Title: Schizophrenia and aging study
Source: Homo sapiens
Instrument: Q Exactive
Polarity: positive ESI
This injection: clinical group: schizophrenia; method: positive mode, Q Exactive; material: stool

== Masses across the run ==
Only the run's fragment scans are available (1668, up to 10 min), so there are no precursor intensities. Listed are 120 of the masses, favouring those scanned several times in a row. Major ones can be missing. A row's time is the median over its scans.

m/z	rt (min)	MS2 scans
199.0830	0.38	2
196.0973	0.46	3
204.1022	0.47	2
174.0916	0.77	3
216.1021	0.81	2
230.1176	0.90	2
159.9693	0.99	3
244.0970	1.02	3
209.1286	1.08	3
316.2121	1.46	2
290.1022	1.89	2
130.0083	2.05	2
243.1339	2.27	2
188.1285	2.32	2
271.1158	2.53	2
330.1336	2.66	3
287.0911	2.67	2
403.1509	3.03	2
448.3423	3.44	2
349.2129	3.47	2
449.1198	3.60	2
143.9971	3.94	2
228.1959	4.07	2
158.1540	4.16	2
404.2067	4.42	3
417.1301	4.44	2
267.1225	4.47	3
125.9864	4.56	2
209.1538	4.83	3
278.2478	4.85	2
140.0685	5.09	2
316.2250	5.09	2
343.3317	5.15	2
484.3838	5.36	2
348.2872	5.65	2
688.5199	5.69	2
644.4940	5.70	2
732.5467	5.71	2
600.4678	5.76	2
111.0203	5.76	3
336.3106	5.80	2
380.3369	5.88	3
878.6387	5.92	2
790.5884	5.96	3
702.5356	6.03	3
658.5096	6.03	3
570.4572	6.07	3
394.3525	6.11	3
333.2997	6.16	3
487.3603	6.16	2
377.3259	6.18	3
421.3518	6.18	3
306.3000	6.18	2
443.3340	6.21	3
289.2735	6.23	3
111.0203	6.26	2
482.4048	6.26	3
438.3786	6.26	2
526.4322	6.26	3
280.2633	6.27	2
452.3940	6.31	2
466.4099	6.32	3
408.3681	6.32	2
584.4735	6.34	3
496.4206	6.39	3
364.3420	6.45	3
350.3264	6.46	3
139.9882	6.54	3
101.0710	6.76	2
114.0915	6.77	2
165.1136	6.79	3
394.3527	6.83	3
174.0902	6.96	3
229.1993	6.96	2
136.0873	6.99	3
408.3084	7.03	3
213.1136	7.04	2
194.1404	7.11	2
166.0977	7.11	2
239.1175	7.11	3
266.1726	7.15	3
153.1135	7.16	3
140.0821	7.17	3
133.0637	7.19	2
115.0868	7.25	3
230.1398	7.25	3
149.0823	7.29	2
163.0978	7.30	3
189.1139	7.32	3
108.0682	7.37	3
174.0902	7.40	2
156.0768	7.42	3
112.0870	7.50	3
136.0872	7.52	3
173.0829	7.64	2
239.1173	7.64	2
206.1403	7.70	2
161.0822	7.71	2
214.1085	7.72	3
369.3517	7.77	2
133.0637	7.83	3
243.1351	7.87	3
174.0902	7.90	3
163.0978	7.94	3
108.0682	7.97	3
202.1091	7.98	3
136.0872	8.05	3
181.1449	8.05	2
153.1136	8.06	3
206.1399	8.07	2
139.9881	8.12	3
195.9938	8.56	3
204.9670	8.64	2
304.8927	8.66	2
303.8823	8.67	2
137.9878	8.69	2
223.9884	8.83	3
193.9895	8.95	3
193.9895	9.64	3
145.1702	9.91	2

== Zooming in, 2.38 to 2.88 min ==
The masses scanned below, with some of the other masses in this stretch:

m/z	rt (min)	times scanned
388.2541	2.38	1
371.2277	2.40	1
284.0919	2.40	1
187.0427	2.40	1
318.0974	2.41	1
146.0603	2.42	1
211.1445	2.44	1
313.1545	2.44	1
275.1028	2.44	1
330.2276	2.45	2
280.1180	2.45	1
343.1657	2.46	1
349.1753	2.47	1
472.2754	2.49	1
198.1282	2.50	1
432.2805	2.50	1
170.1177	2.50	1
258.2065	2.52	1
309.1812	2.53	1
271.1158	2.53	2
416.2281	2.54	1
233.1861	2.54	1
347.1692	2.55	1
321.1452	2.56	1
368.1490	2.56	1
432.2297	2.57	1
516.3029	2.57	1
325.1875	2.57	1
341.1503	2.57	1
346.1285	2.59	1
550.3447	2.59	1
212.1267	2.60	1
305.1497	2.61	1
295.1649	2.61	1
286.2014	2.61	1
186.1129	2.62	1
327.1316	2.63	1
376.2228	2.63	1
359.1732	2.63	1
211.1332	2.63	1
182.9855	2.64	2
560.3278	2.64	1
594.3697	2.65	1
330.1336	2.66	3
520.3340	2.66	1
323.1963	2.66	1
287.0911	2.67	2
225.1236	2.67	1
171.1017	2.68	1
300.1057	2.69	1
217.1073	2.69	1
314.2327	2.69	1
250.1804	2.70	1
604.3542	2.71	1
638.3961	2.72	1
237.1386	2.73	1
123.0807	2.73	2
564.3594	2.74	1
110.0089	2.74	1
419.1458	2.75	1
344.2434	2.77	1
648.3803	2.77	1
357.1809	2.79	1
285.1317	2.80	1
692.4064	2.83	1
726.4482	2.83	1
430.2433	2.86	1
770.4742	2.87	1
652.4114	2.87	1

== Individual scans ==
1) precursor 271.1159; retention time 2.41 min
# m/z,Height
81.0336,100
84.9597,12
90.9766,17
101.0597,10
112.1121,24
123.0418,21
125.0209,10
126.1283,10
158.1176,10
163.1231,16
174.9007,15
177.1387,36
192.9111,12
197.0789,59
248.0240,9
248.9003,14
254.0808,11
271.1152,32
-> Small ions: 163.1231 C10H15N2+, 112.1121 C7H14N+, 101.0597 C5H9O2+, 81.0336 C5H5O+.

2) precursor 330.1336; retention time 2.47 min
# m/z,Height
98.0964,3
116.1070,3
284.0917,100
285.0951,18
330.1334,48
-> C18H20NO5+; most likely C18H19NO5 as [M+H]+. No structure assigned. Estimated probability 0.93.
Annotated peaks: 330.1334 C18H20NO5+ (precursor) | 284.0917 C16H14NO4+

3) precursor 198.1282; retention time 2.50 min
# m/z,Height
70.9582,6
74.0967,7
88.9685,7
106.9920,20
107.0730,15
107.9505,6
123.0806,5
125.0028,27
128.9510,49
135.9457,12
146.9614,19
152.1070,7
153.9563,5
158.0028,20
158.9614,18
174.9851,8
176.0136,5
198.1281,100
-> Small ions: 74.0967 C4H12N+.

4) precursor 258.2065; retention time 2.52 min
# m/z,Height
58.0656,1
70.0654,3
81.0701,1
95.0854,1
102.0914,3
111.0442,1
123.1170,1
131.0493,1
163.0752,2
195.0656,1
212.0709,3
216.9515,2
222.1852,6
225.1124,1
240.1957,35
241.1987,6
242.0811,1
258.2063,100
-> C14H28NO3+; most likely C14H27NO3 as [M+H]+. No structure assigned. Estimated probability 0.91.
Candidates for C14H27NO3 [M+H]+, with the chance of each: CC1NC(CCCCCCCC(=O)O)CCC1O: 0.21 | something else: 0.79
Annotated peaks: 258.2063 C14H28NO3+ (precursor) | 240.1957 C14H26NO2+ | 222.1852 C14H24NO+ | 102.0914 C5H12NO+ | 81.0701 C6H9+ | 70.0654 C4H8N+

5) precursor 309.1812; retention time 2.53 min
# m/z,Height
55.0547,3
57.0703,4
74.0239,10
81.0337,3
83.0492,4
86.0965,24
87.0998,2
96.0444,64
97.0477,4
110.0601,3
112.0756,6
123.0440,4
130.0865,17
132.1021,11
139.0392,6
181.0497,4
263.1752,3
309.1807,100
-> Tentative composition C16H25N2O4+. Estimated probability 0.71. Likely class: Carboxylic acids and derivatives.
Annotated peaks: 309.1807 C16H25N2O4+ (precursor) | 263.1752 C15H23N2O2+ | 181.0497 C9H9O4+ | 139.0392 C7H7O3+ | 132.1021 C6H14NO2+ | 130.0865 C6H12NO2+ | 123.0440 C7H7O2+ | 112.0756 C6H10NO+ | 110.0601 C6H8NO+ | 96.0444 C5H6NO+ | 86.0965 C5H12N+ | 83.0492 C5H7O+ | 81.0337 C5H5O+ | 74.0239 C2H4NO2+ | 57.0703 C4H9+ | 55.0547 C4H7+

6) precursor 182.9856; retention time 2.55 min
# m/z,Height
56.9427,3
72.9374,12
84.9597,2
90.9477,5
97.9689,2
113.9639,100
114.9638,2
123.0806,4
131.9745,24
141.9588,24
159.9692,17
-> Likely inorganic or metal-containing ion. Estimated probability 0.80.

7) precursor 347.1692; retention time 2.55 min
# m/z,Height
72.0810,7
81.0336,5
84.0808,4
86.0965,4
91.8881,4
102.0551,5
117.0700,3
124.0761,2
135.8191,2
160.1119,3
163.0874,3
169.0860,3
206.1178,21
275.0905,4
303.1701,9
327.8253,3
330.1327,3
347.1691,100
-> C15H24N4NaO4+; most likely C15H24N4O4 as [M+Na]+. No structure assigned. Estimated probability 0.77. Likely class: Carboxylic acids and derivatives. This ion alone may not settle the call.
Annotated peaks: 347.1691 C15H24N4NaO4+ (precursor) | 206.1178 C12H16NO2+ | 169.0860 C9H13O3+ | 163.0874 C9H11N2O+ | 160.1119 C11H14N+ | 124.0761 C7H10NO+ | 117.0700 C9H9+ | 102.0551 C4H8NO2+ | 86.0965 C5H12N+ | 84.0808 C5H10N+ | 81.0336 C5H5O+ | 72.0810 C4H10N+

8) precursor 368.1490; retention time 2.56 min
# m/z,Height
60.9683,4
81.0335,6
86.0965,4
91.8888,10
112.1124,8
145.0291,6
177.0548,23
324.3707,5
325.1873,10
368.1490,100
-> Tentative composition C21H22NO5+. Estimated probability 0.51.
Annotated peaks: 368.1490 C21H22NO5+ (precursor) | 177.0548 C10H9O3+ | 145.0291 C9H5O2+ | 112.1124 C7H14N+ | 86.0965 C5H12N+ | 81.0335 C5H5O+

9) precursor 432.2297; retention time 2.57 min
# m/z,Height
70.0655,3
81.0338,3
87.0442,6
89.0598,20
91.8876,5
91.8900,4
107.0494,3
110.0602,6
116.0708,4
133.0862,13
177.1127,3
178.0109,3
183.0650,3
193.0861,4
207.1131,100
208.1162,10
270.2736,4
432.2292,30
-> Small ions: 133.0862 C6H13O3+, 110.0602 C6H8NO+, 89.0598 C4H9O2+, 87.0442 C4H7O2+. Often a marker: 89.0598 (polyethylene glycol unit); isomers are possible.

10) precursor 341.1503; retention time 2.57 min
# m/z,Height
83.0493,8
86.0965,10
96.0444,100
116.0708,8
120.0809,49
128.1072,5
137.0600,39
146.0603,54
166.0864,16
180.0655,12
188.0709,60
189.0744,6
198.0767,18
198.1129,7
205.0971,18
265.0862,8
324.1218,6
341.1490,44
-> Likely O=C(O)C(Cc1c[nH]c2ccccc12)NCCc1ccc(O)c(O)c1 or a close isomer (C19H20N2O4, [M+H]+). Estimated probability 0.81.
Candidates for C19H20N2O4 [M+H]+, with the chance of each: O=C(O)C(Cc1c[nH]c2ccccc12)NCCc1ccc(O)c(O)c1: 0.13 | something else: 0.87
Annotated peaks: 341.1490 C19H21N2O4+ (precursor) | 265.0862 C17H13O3+ | 205.0971 C11H13N2O2+ | 198.1129 C10H16NO3+ | 198.0767 C9H12NO4+ | 188.0709 C11H10NO2+ | 180.0655 C9H10NO3+ | 166.0864 C9H12NO2+ | 146.0603 C9H8NO+ | 137.0600 C8H9O2+ | 128.1072 C7H14NO+ | 120.0809 C8H10N+ | 116.0708 C5H10NO2+ | 96.0444 C5H6NO+ | 86.0965 C5H12N+ | 83.0493 C5H7O+

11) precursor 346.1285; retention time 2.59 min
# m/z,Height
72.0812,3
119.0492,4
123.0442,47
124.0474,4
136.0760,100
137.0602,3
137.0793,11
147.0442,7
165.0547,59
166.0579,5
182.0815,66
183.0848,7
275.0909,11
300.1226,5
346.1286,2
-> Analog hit: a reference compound | O=C(CCc1ccccc1)NC(Cc1ccc(O)cc1)C(=O)O | [M+H]+ | delta +31.9898 | +O2. (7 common, 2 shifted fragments) Ion C18H20NO6+, neutral C18H19NO6. Reads as two more oxygens. The link is tentative.
Annotated peaks: 346.1286 C18H20NO6+ (precursor) | 300.1226 C17H18NO4+ | 182.0815 C9H12NO3+ | 165.0547 C9H9O3+ | 147.0442 C9H7O2+ | 137.0602 C8H9O2+ | 136.0760 C8H10NO+ | 123.0442 C7H7O2+ | 119.0492 C8H7O+

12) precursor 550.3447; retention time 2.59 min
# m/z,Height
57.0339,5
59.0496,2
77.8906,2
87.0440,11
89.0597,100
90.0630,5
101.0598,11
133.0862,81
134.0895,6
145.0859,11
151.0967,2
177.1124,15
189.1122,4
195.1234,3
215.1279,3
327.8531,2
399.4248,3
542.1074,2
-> Tentatively OCCOCCOCCOCC(COCCOCCO)(COCCOCCO)COCCOCCO or a related isomer (C23H48O13, [M+NH4]+). Estimated probability 0.51.
Annotated peaks: 177.1124 C8H17O4+ | 145.0859 C7H13O3+ | 133.0862 C6H13O3+ | 101.0598 C5H9O2+ | 89.0597 C4H9O2+ | 87.0440 C4H7O2+ | 57.0339 C3H5O+

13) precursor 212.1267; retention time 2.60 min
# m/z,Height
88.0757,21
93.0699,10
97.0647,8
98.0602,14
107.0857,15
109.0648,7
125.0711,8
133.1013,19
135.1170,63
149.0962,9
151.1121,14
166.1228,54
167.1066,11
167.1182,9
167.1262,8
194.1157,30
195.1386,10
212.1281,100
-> Precursor loses H2O to 194.1157. Small ions: 167.1182 C9H15N2O+, 166.1228 C10H16NO+, 151.1121 C10H15O+, 149.0962 C10H13O+, 135.1170 C10H15+, 133.1013 C10H13+, 109.0648 C7H9O+, 107.0857 C8H11+, 98.0602 C5H8NO+, 97.0647 C6H9O+, 93.0699 C7H9+, 88.0757 C4H10NO+.

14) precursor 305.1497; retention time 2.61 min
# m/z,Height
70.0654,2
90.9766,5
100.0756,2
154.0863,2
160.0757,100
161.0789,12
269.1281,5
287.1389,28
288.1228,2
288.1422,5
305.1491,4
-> C16H21N2O4+; most likely C16H20N2O4 as [M+H]+. No structure assigned. Estimated probability 0.99. Likely class: Indoles and derivatives.
Candidates for C16H20N2O4 [M+H]+, with the chance of each: O=C(O)CCCCC(=O)NCCc1c[nH]c2ccc(O)cc12 (in silico): 0.20 | something else: 0.80
Annotated peaks: 305.1491 C16H21N2O4+ (precursor) | 287.1389 C16H19N2O3+ | 269.1281 C16H17N2O2+ | 160.0757 C10H10NO+

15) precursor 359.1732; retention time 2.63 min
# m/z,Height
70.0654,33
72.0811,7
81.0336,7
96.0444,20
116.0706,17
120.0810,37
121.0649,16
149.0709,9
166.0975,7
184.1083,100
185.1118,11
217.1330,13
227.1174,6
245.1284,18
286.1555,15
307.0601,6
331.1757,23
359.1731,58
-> Small ions: 166.0975 C8H12N3O+, 121.0649 C8H9O+, 120.0810 C8H10N+, 116.0706 C5H10NO2+, 96.0444 C5H6NO+, 81.0336 C5H5O+, 72.0811 C4H10N+, 70.0654 C4H8N+. Often a marker: 120.0810 (phenylalanine immonium), 70.0654 (proline immonium); isomers are possible.

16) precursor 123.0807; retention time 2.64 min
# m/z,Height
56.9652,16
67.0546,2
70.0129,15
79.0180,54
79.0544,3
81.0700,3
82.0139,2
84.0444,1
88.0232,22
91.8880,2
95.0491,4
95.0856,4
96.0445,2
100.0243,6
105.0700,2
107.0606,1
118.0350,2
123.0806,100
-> C8H11O+; most likely C8H10O as [M+H]+. No structure assigned.

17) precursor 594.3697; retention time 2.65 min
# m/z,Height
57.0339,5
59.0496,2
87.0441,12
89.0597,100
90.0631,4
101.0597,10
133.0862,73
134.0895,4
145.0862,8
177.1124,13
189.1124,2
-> C25H56NO14+; most likely C25H52O14 as [M+NH4]+. No structure assigned. Estimated probability 0.97.
Candidates for C25H52O14 [M+NH4]+, with the chance of each: OCCOCCOCCOCCOCCOCCOCC(O)COCCOCCOCCOCCOCCO (in silico): 0.07 | OCCOCCOCCOCCOCCOCCOCCOCCOCCOCCOCCOCC(O)CO (in silico): 0.05 | COC(O)COCCOCCOCCOCCOCCOCCOCCOCCOCCOCCOCCO: 0.04 | OCCOCCOCCOCCOCCOCCOCCOCC(O)COCCOCCOCCOCCO (in silico): 0.03 | something else: 0.81
Annotated peaks: 177.1124 C8H17O4+ | 145.0862 C7H13O3+ | 133.0862 C6H13O3+ | 101.0597 C5H9O2+ | 89.0597 C4H9O2+ | 87.0441 C4H7O2+ | 57.0339 C3H5O+

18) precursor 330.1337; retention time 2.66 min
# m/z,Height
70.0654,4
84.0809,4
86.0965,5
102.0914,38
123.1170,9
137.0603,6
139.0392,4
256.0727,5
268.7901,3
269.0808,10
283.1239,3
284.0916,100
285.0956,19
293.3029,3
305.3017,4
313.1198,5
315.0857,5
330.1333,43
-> C18H20NO5+; most likely C18H19NO5 as [M+H]+. No structure assigned. Estimated probability 0.81.
Annotated peaks: 330.1333 C18H20NO5+ (precursor) | 284.0916 C16H14NO4+ | 269.0808 C16H13O4+ | 139.0392 C7H7O3+ | 137.0603 C8H9O2+ | 123.1170 C9H15+ | 102.0914 C5H12NO+ | 86.0965 C5H12N+

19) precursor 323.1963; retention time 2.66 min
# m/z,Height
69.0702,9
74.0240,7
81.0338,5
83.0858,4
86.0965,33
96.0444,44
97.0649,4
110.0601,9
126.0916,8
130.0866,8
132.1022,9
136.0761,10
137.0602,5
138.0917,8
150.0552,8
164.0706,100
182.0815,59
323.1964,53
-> C17H27N2O4+ fits the precursor's mass; [M+H]+ of C17H26N2O4. Structure not assigned.
Annotated peaks: 323.1964 C17H27N2O4+ (precursor) | 182.0815 C9H12NO3+ | 164.0706 C9H10NO2+ | 150.0552 C8H8NO2+ | 138.0917 C8H12NO+ | 137.0602 C8H9O2+ | 136.0761 C8H10NO+ | 132.1022 C6H14NO2+ | 130.0866 C6H12NO2+ | 126.0916 C7H12NO+ | 110.0601 C6H8NO+ | 96.0444 C5H6NO+ | 86.0965 C5H12N+ | 83.0858 C6H11+ | 81.0338 C5H5O+ | 74.0240 C2H4NO2+ | 69.0702 C5H9+

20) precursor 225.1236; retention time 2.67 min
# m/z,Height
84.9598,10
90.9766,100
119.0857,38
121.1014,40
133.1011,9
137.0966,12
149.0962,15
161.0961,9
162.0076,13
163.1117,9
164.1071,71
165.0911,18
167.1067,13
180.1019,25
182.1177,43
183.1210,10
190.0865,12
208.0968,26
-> Tentative composition C11H17N2O3+. Estimated probability 0.69.
Annotated peaks: 208.0968 C11H14NO3+ | 190.0865 C11H12NO2+ | 182.1177 C10H16NO2+ | 180.1019 C10H14NO2+ | 167.1067 C10H15O2+ | 165.0911 C10H13O2+ | 164.1071 C10H14NO+ | 149.0962 C10H13O+ | 137.0966 C9H13O+ | 133.1011 C10H13+ | 121.1014 C9H13+ | 119.0857 C9H11+

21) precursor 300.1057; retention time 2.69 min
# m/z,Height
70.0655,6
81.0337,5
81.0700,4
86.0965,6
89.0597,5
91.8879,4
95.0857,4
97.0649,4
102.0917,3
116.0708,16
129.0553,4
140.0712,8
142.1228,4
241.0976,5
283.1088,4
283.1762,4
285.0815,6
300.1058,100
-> Ranked ion formulas (unconfirmed): C11H19NNaO7+, score 0.30; C17H18NO2S+, score 0.17. Small ions: 142.1228 C8H16NO+, 140.0712 C7H10NO2+, 129.0553 C6H9O3+, 116.0708 C5H10NO2+, 102.0917 C5H12NO+, 97.0649 C6H9O+, 95.0857 C7H11+, 89.0597 C4H9O2+, 86.0965 C5H12N+, 81.0700 C6H9+, 81.0337 C5H5O+, 70.0655 C4H8N+. Often a marker: 89.0597 (polyethylene glycol unit), 86.0965 (leucine or isoleucine immonium), 70.0655 (proline immonium); isomers are possible.

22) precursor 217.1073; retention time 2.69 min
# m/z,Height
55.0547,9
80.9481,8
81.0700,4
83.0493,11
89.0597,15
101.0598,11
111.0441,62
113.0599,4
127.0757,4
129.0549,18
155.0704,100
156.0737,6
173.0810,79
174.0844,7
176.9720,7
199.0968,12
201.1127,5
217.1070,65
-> The ion is C10H17O5+. Estimated probability 0.99.
Annotated peaks: 217.1070 C10H17O5+ (precursor) | 199.0968 C10H15O4+ | 173.0810 C8H13O4+ | 155.0704 C8H11O3+ | 129.0549 C6H9O3+ | 127.0757 C7H11O2+ | 111.0441 C6H7O2+ | 101.0598 C5H9O2+ | 89.0597 C4H9O2+ | 83.0493 C5H7O+ | 55.0547 C4H7+

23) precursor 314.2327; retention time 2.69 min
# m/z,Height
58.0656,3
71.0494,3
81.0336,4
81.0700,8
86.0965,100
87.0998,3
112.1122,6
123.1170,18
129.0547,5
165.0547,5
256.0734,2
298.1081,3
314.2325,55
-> The ion is C17H32NO4+. Estimated probability 0.96.
Annotated peaks: 314.2325 C17H32NO4+ (precursor) | 165.0547 C9H9O3+ | 129.0547 C6H9O3+ | 123.1170 C9H15+ | 112.1122 C7H14N+ | 86.0965 C5H12N+ | 81.0700 C6H9+ | 81.0336 C5H5O+

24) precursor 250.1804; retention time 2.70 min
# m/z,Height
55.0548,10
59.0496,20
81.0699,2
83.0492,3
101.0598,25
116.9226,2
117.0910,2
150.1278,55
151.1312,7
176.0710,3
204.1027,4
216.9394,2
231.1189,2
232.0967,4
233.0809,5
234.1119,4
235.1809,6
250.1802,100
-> The ion is C15H24NO2+. Estimated probability 1.00.
Annotated peaks: 250.1802 C15H24NO2+ (precursor) | 150.1278 C10H16N+ | 117.0910 C6H13O2+ | 101.0598 C5H9O2+ | 83.0492 C5H7O+ | 81.0699 C6H9+ | 59.0496 C3H7O+ | 55.0548 C4H7+

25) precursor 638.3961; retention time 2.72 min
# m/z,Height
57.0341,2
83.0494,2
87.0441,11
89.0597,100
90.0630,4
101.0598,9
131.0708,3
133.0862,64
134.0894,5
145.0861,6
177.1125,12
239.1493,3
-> C27H60NO15+; most likely C27H56O15 as [M+NH4]+. No structure assigned. Estimated probability 0.95. Likely class: Glycerolipids.
Candidates for C27H56O15 [M+NH4]+, with the chance of each: OCCOCCOCCOCCOCCOCCOCCOCCOCCOCCOCCOCOCCOCCO: 0.11 | OCCOCCOCCOCCOCCOCCOCC(O)COCCOCCOCCOCCOCCOCCO (in silico): 0.10 | something else: 0.79
Annotated peaks: 177.1125 C8H17O4+ | 145.0861 C7H13O3+ | 133.0862 C6H13O3+ | 101.0598 C5H9O2+ | 89.0597 C4H9O2+ | 87.0441 C4H7O2+

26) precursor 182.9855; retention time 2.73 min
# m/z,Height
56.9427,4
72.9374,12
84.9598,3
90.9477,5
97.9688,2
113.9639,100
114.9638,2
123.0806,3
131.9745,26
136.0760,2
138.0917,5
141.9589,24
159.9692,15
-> Likely inorganic or metal-containing ion. Estimated probability 0.80.

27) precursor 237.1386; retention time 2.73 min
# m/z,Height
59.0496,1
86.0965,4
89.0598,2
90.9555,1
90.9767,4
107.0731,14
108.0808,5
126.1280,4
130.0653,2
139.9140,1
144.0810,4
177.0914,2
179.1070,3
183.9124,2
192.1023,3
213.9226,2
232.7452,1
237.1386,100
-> C16H17N2+; most likely C16H16N2 as [M+H]+. No structure assigned.

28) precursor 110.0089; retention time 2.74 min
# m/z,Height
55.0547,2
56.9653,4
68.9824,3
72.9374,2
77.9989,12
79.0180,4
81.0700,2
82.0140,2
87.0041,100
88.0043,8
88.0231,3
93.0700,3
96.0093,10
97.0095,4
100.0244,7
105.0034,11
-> Reads as magnesium adduct ion (MgC3H4NO2+). Estimated probability 0.94.

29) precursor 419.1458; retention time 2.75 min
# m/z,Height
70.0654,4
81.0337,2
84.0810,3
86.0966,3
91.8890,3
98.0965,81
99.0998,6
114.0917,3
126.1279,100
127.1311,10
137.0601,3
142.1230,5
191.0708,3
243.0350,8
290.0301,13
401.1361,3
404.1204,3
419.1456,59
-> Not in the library, but it fragments like mesoridazine (CN1CCCCC1CCN1c2ccccc2Sc2ccc([S+](C)[O-])cc21) offset by +31.9898 = +O2. 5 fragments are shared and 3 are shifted. Ion C21H27N2O3S2+, neutral C21H26N2O3S2. Treat the relationship as a lead only.
Annotated peaks: 419.1456 C21H27N2O3S2+ (precursor) | 126.1279 C8H16N+ | 98.0965 C6H12N+ | 84.0810 C5H10N+ | 70.0654 C4H8N+

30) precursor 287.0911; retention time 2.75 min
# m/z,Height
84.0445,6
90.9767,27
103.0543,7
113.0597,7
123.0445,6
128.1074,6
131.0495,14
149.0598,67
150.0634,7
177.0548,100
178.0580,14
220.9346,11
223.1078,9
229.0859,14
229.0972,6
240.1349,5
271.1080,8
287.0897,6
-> C16H15O5+; most likely C16H14O5 as [M+H]+. No structure assigned. Estimated probability 0.80.
Annotated peaks: 287.0897 C16H15O5+ (precursor) | 229.0859 C14H13O3+ | 177.0548 C10H9O3+ | 149.0598 C9H9O2+ | 131.0495 C9H7O+ | 123.0445 C7H7O2+ | 113.0597 C6H9O2+ | 103.0543 C8H7+

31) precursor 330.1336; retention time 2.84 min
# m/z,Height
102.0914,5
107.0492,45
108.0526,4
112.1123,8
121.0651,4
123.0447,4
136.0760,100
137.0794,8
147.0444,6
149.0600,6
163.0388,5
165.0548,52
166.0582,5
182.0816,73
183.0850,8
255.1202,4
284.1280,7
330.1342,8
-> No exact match. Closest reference: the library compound, O=C(CCc1ccccc1)NC(Cc1ccc(O)cc1)C(=O)O ([M+H]+ 314.1387), shifted by +15.9949 (+O). (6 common, 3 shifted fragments) Formula C18H19NO5, [M+H]+. Treat the relationship as a lead only.
Annotated peaks: 330.1342 C18H20NO5+ (precursor) | 284.1280 C17H18NO3+ | 182.0816 C9H12NO3+ | 165.0548 C9H9O3+ | 163.0388 C9H7O3+ | 149.0600 C9H9O2+ | 147.0444 C9H7O2+ | 136.0760 C8H10NO+ | 123.0447 C7H7O2+ | 121.0651 C8H9O+ | 107.0492 C7H7O+

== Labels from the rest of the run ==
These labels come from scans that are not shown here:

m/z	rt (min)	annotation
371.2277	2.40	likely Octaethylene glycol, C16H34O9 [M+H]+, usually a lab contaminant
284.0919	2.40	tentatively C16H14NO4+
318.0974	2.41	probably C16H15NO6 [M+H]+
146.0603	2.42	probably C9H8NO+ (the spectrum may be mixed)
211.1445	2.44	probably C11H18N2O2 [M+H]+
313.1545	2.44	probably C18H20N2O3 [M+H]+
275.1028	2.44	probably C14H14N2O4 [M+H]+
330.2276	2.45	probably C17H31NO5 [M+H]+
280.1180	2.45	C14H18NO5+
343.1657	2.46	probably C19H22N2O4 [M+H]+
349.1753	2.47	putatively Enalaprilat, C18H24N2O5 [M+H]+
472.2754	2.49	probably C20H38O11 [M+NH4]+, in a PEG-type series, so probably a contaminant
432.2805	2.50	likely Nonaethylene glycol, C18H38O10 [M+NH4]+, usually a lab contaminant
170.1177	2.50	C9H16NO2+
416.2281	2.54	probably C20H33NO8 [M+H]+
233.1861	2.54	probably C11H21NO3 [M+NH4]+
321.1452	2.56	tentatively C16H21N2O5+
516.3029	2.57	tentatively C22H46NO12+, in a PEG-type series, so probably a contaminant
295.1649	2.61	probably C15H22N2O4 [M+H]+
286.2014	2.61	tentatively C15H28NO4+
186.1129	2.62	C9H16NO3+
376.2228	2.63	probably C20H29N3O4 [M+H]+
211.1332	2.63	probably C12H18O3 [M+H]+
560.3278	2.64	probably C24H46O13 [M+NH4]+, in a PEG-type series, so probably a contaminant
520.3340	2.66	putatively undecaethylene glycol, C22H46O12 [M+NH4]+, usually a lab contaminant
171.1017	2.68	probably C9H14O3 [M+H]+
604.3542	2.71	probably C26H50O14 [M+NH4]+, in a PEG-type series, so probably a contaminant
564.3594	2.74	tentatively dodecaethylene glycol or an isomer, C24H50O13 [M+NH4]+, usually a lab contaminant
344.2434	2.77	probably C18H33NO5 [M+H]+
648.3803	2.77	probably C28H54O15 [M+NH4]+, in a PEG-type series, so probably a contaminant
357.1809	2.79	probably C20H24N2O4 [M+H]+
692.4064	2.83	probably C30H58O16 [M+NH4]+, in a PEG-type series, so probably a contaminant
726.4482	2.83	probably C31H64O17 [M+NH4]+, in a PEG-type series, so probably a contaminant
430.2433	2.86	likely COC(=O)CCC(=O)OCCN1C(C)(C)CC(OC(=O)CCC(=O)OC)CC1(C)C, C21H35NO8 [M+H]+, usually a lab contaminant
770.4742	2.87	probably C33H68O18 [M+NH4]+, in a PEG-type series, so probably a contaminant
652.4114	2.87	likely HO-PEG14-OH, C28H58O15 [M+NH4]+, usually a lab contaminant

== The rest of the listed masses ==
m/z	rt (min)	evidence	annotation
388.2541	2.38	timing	probably [M+NH4]+ of the molecule that gives 371.2277 (likely Octaethylene glycol), usually a lab contaminant
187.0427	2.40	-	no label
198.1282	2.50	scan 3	no label
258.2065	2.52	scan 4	probably C14H27NO3 [M+H]+
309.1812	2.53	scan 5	tentatively C16H25N2O4+
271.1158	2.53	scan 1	no label
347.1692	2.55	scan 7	probably C15H24N4O4 [M+Na]+
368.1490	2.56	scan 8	tentatively C21H22NO5+
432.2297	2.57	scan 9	no label
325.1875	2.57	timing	probably [M+H]+ of the molecule that gives 347.1692 (C15H24N4O4)
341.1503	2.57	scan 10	likely O=C(O)C(Cc1c[nH]c2ccccc12)NCCc1ccc(O)c(O)c1 or an isomer, C19H20N2O4 [M+H]+
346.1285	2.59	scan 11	probably C18H19NO6 [M+H]+
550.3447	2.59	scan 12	tentatively OCCOCCOCCOCC(COCCOCCO)(COCCOCCO)COCCOCCO or an isomer, C23H48O13 [M+NH4]+, usually a lab contaminant
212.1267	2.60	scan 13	no label
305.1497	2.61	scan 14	probably C16H20N2O4 [M+H]+
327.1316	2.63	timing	probably [M+Na]+ of the molecule that gives 305.1497 (C16H20N2O4)
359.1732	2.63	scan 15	no label
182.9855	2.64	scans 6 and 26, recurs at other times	probably an inorganic or metal-containing ion (perhaps background, or a peak's tail)
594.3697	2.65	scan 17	probably C25H52O14 [M+NH4]+, in a PEG-type series, so probably a contaminant
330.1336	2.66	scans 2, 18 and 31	probably C18H19NO5 [M+H]+
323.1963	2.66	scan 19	probably C17H26N2O4 [M+H]+
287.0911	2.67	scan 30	probably C16H14O5 [M+H]+
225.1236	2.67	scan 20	tentatively C11H17N2O3+
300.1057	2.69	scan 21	no label
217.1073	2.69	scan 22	C10H17O5+
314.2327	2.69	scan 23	C17H32NO4+
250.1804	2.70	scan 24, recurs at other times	C15H24NO2+ (perhaps background, or a peak's tail)
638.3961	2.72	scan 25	probably C27H56O15 [M+NH4]+, in a PEG-type series, so probably a contaminant
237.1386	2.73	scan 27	probably C16H16N2 [M+H]+
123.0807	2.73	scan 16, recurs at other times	probably C8H10O [M+H]+ (perhaps background, or a peak's tail)
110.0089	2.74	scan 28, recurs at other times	probably a magnesium adduct ion (perhaps background, or a peak's tail)
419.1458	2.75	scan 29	C21H27N2O3S2+
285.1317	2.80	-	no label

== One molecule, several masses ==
- At 2.40 min, 2 masses probably come from one molecule, likely Octaethylene glycol (C16H34O9), usually a lab contaminant: 371.2277 [M+H]+ and 388.2541 [M+NH4]+.
- At 2.55 min, 2 masses probably come from one molecule, C15H24N4O4: 347.1692 [M+Na]+ and 325.1875 [M+H]+.
- At 2.61 min, 2 masses probably come from one molecule, C16H20N2O4: 305.1497 [M+H]+ and 327.1316 [M+Na]+.